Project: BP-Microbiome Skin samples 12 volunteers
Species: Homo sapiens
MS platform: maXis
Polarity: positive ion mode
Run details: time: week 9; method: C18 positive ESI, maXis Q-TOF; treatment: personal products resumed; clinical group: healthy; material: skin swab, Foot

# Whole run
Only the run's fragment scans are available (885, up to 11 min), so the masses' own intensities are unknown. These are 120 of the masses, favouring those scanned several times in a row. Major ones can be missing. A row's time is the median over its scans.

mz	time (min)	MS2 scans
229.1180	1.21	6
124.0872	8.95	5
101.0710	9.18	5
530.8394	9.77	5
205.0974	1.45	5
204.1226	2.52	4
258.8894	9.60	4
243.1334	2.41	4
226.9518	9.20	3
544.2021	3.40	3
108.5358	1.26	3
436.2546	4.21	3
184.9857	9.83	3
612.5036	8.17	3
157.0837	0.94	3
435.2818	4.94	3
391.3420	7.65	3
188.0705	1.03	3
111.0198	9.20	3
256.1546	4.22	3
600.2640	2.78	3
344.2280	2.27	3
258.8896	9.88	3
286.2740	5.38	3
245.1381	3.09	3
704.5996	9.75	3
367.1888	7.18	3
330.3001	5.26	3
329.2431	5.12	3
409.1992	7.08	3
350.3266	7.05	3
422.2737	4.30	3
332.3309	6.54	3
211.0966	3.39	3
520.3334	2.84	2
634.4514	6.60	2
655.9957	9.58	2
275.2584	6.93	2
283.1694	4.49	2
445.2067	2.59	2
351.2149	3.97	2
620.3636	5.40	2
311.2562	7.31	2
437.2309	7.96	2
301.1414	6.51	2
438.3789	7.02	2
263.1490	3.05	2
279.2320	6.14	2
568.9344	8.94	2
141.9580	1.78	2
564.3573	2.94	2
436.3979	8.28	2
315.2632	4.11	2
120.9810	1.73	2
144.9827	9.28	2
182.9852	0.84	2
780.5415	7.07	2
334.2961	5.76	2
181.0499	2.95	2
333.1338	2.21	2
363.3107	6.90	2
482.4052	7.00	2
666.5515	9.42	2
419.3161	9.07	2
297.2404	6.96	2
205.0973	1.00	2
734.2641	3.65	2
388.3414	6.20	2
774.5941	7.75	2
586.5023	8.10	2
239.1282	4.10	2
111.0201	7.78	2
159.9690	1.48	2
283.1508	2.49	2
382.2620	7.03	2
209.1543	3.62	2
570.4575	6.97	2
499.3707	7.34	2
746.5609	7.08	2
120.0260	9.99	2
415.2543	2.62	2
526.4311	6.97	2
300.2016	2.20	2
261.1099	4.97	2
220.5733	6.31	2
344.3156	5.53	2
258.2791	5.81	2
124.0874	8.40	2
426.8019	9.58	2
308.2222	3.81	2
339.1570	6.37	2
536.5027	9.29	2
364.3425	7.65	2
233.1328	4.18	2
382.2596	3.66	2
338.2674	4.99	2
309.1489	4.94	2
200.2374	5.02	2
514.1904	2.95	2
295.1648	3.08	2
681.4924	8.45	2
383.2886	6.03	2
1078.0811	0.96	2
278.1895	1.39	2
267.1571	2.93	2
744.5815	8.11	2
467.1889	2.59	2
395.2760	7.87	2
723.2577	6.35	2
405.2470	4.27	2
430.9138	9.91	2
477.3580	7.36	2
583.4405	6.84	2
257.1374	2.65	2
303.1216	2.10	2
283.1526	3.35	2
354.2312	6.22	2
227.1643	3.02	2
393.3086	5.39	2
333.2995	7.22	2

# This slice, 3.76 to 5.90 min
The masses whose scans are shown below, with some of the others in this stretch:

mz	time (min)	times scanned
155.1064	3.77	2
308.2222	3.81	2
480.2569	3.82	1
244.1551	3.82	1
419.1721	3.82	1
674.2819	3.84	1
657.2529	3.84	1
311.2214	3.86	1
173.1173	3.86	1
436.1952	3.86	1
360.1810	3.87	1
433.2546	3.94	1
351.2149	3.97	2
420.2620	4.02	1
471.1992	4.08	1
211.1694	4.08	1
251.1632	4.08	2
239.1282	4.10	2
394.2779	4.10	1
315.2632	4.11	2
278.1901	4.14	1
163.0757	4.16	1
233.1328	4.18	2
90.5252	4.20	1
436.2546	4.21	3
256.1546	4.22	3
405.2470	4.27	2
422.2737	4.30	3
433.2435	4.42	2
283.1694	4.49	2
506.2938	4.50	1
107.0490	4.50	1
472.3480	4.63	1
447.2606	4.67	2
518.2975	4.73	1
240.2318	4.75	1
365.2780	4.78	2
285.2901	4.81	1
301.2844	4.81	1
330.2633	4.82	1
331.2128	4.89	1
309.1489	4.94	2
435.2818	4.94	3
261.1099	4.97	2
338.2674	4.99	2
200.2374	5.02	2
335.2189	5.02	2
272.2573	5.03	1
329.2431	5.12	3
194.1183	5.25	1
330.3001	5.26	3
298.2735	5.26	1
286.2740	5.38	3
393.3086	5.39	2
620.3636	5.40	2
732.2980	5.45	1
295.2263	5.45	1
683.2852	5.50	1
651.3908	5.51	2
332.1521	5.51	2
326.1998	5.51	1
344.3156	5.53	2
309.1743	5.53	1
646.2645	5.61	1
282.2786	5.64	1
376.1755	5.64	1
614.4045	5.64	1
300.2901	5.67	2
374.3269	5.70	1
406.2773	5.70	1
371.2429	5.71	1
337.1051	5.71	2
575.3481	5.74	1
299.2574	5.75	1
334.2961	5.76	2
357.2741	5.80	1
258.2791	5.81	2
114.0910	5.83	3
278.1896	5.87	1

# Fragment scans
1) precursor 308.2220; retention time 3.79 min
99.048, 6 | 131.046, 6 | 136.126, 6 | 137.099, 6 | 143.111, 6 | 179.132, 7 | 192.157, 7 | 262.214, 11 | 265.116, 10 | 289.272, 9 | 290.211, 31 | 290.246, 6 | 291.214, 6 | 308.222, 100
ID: Likely O=C(O)CC1(CN2CC3(CCCCC3)CC2=O)CCCCC1 (C18H29NO3, [M+H]+).

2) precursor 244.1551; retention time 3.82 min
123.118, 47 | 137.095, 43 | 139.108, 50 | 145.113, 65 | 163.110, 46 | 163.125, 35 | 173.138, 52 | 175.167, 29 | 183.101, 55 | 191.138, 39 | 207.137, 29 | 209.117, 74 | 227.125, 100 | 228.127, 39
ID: Ion formula probably C12H22NO4+. Much of the strong signal is not assigned to this ion.

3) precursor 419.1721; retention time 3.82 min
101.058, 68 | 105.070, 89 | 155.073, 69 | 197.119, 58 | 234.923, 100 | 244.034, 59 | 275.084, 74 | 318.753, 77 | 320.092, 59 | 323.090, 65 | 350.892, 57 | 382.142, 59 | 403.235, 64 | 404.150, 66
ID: Ion formula probably C22H27O8+. This scan alone may not settle the call. Much of the strong signal is not assigned to this ion.

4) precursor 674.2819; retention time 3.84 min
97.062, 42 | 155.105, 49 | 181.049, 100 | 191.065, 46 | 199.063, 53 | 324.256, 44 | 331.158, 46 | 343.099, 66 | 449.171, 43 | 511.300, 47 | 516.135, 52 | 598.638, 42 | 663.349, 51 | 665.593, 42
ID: Ion formula probably C34H44NO13+. This scan alone may not settle the call. Estimated probability 0.80.
Peaks: 155.105 = C9H15O2+ | 181.049 = C9H9O4+ | 331.158 = C12H27O10+ | 511.300 = C31H43O6+ (C3HNO7 lost)

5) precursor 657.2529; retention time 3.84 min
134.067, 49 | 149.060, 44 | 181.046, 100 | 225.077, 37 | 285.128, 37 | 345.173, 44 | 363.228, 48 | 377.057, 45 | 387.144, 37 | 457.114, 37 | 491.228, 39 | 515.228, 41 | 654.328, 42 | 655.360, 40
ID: Ion formula probably C34H41O13+. This ion alone may not settle the call. Much of the strong signal is not assigned to this ion.

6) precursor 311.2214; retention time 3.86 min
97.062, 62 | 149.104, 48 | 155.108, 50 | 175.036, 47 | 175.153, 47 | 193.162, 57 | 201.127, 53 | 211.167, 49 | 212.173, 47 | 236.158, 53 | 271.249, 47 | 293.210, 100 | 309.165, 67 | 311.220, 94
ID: Ion formula probably C18H31O4+. Much of the strong signal is not assigned to this ion.

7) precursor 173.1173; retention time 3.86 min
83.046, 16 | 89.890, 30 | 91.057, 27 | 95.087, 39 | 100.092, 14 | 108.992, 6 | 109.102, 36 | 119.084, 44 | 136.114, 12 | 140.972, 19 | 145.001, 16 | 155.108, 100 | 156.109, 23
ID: Composition C9H17O3+; not identified further. This scan alone may not settle the call.

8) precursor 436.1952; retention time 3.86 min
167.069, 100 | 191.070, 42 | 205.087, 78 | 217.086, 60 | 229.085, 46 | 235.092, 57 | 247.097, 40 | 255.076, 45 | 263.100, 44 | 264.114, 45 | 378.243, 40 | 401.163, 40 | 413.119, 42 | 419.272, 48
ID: Ion formula probably C22H30NO8+.

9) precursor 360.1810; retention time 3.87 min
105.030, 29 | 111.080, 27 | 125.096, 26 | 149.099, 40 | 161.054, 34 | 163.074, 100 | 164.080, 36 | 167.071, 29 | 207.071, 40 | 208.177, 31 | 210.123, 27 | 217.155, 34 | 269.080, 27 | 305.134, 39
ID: Ion formula probably C20H26NO5+. Much of the strong signal is not assigned to this ion.

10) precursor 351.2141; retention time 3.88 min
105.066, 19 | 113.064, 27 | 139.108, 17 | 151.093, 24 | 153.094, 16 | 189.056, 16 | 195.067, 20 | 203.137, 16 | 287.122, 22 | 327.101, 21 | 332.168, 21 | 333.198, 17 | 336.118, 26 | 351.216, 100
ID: Ion formula probably C20H31O5+. This scan alone may not settle the call. Much of the strong signal is not assigned to this ion.

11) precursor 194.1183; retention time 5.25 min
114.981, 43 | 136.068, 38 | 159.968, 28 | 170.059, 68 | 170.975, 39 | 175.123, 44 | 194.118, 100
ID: Ion formula probably C11H16NO2+. This scan alone may not settle the call. Much of the strong signal is not assigned to this ion.

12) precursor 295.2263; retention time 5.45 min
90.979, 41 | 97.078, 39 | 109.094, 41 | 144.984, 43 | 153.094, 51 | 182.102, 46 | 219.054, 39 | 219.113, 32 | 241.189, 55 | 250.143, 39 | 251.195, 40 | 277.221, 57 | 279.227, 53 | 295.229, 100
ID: Ion formula probably C18H31O3+. This scan alone may not settle the call. Much of the strong signal is not assigned to this ion.

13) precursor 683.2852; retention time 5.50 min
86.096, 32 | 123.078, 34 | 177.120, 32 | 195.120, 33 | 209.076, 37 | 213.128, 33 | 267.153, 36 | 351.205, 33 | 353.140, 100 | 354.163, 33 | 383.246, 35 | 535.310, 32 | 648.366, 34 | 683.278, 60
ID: Low-mass fragments fit 86.096 C5H12N+. Often a marker: 86.096 (leucine or isoleucine immonium); isomers are possible. Formula: undetermined. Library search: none.

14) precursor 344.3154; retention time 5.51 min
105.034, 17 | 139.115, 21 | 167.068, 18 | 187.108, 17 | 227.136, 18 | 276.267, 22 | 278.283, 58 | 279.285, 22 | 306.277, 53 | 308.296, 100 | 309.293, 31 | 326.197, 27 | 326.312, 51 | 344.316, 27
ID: Tentatively the lipid Cer 20:0;O2 (C20H41NO3, [M+H]+). Much of the strong signal is not assigned to this ion.

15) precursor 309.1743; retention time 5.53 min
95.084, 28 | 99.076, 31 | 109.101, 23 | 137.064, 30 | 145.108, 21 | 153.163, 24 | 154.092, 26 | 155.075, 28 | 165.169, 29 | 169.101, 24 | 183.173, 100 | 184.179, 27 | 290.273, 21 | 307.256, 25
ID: Ion formula probably C14H29O5S+. This scan alone may not settle the call. Much of the strong signal is not assigned to this ion.

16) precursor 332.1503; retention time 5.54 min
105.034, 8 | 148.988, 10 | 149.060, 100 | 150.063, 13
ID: Likely Diethylene glycol dibenzoate, O=C(OCCOCCOC(=O)c1ccccc1)c1ccccc1 (C18H18O5, [M+NH4]+). This scan alone may not settle the call. Estimated probability 0.73.
Peaks: 105.034 = C7H5O+ benzoyl | 149.060 = C9H9O2+ (*CCOC(=O)c1ccccc1)
Candidates for C18H18O5 [M+NH4]+, with the chance of each: Diethylene glycol dibenzoate, O=C(OCCOCCOC(=O)c1ccccc1)c1ccccc1, p=0.73 | other, p=0.27

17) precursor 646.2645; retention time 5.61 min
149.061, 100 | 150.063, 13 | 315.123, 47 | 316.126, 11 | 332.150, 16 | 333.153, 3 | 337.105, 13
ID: Likely Diethylene glycol dibenzoate, O=C(OCCOCCOC(=O)c1ccccc1)c1ccccc1 (C18H18O5, [2M+NH4]+). This ion alone may not settle the call. Estimated probability 0.85.
Peaks: 149.061 = C9H9O2+ (*CCOC(=O)c1ccccc1) | 315.123 = C18H19O5+ | 332.150 = C18H22NO5+ | 337.105 = C20H17O5+

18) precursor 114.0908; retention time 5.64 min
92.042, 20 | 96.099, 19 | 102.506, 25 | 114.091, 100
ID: Composition C6H12NO+; not identified further. This scan alone may not settle the call.

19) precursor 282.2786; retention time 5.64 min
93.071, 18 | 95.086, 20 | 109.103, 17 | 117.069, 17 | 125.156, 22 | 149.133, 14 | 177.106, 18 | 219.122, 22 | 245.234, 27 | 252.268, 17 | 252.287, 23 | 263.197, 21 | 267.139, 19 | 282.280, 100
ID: Ion formula probably C18H36NO+.

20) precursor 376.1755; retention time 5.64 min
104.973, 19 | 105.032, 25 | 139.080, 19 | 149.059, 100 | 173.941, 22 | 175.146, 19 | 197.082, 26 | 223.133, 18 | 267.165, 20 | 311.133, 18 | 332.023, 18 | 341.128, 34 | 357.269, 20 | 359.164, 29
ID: Ion formula probably C20H26NO6+. Much of the strong signal is not assigned to this ion.

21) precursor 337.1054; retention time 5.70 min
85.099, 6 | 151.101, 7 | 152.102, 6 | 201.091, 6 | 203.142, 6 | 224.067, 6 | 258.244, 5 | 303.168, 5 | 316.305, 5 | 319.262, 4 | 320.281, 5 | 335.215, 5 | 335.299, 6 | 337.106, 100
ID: Ion formula probably C18H18NaO5+. This ion alone may not settle the call.

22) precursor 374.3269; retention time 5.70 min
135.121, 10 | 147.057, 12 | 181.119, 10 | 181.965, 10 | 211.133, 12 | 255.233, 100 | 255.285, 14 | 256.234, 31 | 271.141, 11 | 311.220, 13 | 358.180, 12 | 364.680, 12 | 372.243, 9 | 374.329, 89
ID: Ion formula probably C21H44NO4+.

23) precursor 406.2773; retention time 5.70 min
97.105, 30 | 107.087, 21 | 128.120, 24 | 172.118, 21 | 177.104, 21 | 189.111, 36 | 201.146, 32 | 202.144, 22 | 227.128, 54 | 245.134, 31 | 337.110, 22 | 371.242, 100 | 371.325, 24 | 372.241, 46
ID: Composition C20H40NO7+; not identified further. This scan alone may not settle the call. Much of the strong signal is not assigned to this ion.

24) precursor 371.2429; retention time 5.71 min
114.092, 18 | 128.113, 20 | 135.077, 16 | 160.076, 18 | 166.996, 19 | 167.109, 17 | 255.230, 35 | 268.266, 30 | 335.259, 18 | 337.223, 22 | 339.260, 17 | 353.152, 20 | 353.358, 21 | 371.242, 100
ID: Formula: undetermined. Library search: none.

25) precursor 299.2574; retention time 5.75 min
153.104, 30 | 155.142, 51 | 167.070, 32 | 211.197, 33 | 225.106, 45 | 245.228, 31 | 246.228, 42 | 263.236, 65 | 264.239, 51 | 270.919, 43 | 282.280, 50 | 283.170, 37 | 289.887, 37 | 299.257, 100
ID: Ion formula probably C18H35O3+. Much of the strong signal is not assigned to this ion.

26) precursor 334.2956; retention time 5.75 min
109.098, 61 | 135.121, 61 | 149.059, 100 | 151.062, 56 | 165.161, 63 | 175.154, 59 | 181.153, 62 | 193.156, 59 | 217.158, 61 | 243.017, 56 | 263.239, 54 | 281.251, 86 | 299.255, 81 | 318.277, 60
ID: Ion formula probably C18H40NO4+. Much of the strong signal is not assigned to this ion.

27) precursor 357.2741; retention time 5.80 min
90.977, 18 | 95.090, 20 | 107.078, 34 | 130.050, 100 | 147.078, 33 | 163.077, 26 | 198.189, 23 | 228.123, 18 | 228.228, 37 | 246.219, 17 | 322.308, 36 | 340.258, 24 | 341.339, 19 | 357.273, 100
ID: Composition C19H37N2O4+; not identified further. This scan alone may not settle the call.

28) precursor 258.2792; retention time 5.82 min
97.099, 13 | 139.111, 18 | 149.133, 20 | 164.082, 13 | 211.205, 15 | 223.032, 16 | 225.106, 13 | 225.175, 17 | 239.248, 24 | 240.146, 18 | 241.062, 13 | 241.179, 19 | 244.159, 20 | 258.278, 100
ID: Ion formula probably C16H36NO+. This scan alone may not settle the call. Much of the strong signal is not assigned to this ion.

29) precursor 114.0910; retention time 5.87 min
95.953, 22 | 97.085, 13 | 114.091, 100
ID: Composition C6H12NO+; not identified further. This scan alone may not settle the call.

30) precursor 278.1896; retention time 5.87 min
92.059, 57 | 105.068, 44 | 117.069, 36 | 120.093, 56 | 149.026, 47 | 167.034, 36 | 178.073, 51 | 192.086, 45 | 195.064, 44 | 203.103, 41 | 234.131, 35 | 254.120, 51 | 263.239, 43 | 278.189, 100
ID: Ion formula probably C20H24N+. This scan alone may not settle the call. Much of the strong signal is not assigned to this ion.

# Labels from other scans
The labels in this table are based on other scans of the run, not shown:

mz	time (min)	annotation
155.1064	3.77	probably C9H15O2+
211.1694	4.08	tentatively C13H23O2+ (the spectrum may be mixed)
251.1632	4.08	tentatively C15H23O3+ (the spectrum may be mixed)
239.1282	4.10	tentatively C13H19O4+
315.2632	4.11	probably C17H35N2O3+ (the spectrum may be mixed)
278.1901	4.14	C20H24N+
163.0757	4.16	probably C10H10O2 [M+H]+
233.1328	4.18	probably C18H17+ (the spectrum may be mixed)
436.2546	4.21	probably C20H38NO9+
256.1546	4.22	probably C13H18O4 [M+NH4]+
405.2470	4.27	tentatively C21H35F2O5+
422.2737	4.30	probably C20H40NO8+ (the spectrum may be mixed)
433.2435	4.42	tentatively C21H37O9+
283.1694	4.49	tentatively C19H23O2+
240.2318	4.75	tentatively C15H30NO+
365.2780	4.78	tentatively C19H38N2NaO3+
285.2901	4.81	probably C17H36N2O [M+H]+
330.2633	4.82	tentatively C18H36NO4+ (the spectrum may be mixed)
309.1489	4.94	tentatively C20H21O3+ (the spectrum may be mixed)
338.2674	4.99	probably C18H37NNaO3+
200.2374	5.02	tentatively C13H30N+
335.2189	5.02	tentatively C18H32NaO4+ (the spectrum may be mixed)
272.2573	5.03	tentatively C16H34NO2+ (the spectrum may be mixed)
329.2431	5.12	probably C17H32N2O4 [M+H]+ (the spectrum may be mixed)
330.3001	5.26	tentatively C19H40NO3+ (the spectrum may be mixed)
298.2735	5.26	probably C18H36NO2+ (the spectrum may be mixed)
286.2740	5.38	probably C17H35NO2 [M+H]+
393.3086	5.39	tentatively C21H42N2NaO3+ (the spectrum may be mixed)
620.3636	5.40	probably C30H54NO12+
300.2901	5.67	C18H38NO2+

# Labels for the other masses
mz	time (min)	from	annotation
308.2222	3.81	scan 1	likely O=C(O)CC1(CN2CC3(CCCCC3)CC2=O)CCCCC1, C18H29NO3 [M+H]+
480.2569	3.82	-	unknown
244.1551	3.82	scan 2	tentatively C12H22NO4+ (the spectrum may be mixed)
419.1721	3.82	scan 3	tentatively C22H27O8+ (the spectrum may be mixed)
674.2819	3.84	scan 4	tentatively C34H44NO13+
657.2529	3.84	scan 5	tentatively C34H41O13+ (the spectrum may be mixed)
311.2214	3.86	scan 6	tentatively C18H31O4+ (the spectrum may be mixed)
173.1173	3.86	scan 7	probably C9H17O3+
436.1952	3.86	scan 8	tentatively C22H30NO8+
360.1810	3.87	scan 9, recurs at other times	tentatively C20H26NO5+ (the spectrum may be mixed) (perhaps background, or a peak's tail)
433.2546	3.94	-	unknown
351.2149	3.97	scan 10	tentatively C20H31O5+ (the spectrum may be mixed)
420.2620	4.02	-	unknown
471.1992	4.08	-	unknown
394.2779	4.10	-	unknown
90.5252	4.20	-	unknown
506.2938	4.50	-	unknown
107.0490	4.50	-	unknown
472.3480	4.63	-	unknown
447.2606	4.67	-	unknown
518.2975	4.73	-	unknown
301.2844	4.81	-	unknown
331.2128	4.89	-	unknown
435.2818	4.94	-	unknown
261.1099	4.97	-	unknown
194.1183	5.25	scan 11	tentatively C11H16NO2+ (the spectrum may be mixed)
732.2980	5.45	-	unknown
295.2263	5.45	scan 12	tentatively C18H31O3+ (the spectrum may be mixed)
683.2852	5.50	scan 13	unknown
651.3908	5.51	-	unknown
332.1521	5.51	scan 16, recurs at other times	likely Diethylene glycol dibenzoate, C18H18O5 [M+NH4]+, usually a lab contaminant (perhaps background, or a peak's tail)
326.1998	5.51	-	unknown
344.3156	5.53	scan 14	tentatively Cer 20:0;O2, C20H41NO3 [M+H]+ (the spectrum may be mixed)
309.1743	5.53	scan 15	tentatively C14H29O5S+ (the spectrum may be mixed)
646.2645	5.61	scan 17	likely Diethylene glycol dibenzoate, C18H18O5 [2M+NH4]+, usually a lab contaminant
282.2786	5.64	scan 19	tentatively C18H36NO+
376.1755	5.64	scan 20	tentatively C20H26NO6+ (the spectrum may be mixed)
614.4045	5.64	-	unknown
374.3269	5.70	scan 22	tentatively C21H44NO4+
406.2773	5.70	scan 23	probably C20H40NO7+ (the spectrum may be mixed)
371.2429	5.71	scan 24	unknown
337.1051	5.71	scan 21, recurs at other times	tentatively C18H18NaO5+ (perhaps background, or a peak's tail)
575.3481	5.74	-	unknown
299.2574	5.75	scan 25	tentatively C18H35O3+ (the spectrum may be mixed)
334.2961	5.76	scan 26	tentatively C18H40NO4+ (the spectrum may be mixed)
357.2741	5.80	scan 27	probably C19H37N2O4+
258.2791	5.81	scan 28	tentatively C16H36NO+ (the spectrum may be mixed)
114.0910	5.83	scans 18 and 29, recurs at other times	probably C6H12NO+ (perhaps background, or a peak's tail)
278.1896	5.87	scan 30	tentatively C20H24N+ (the spectrum may be mixed)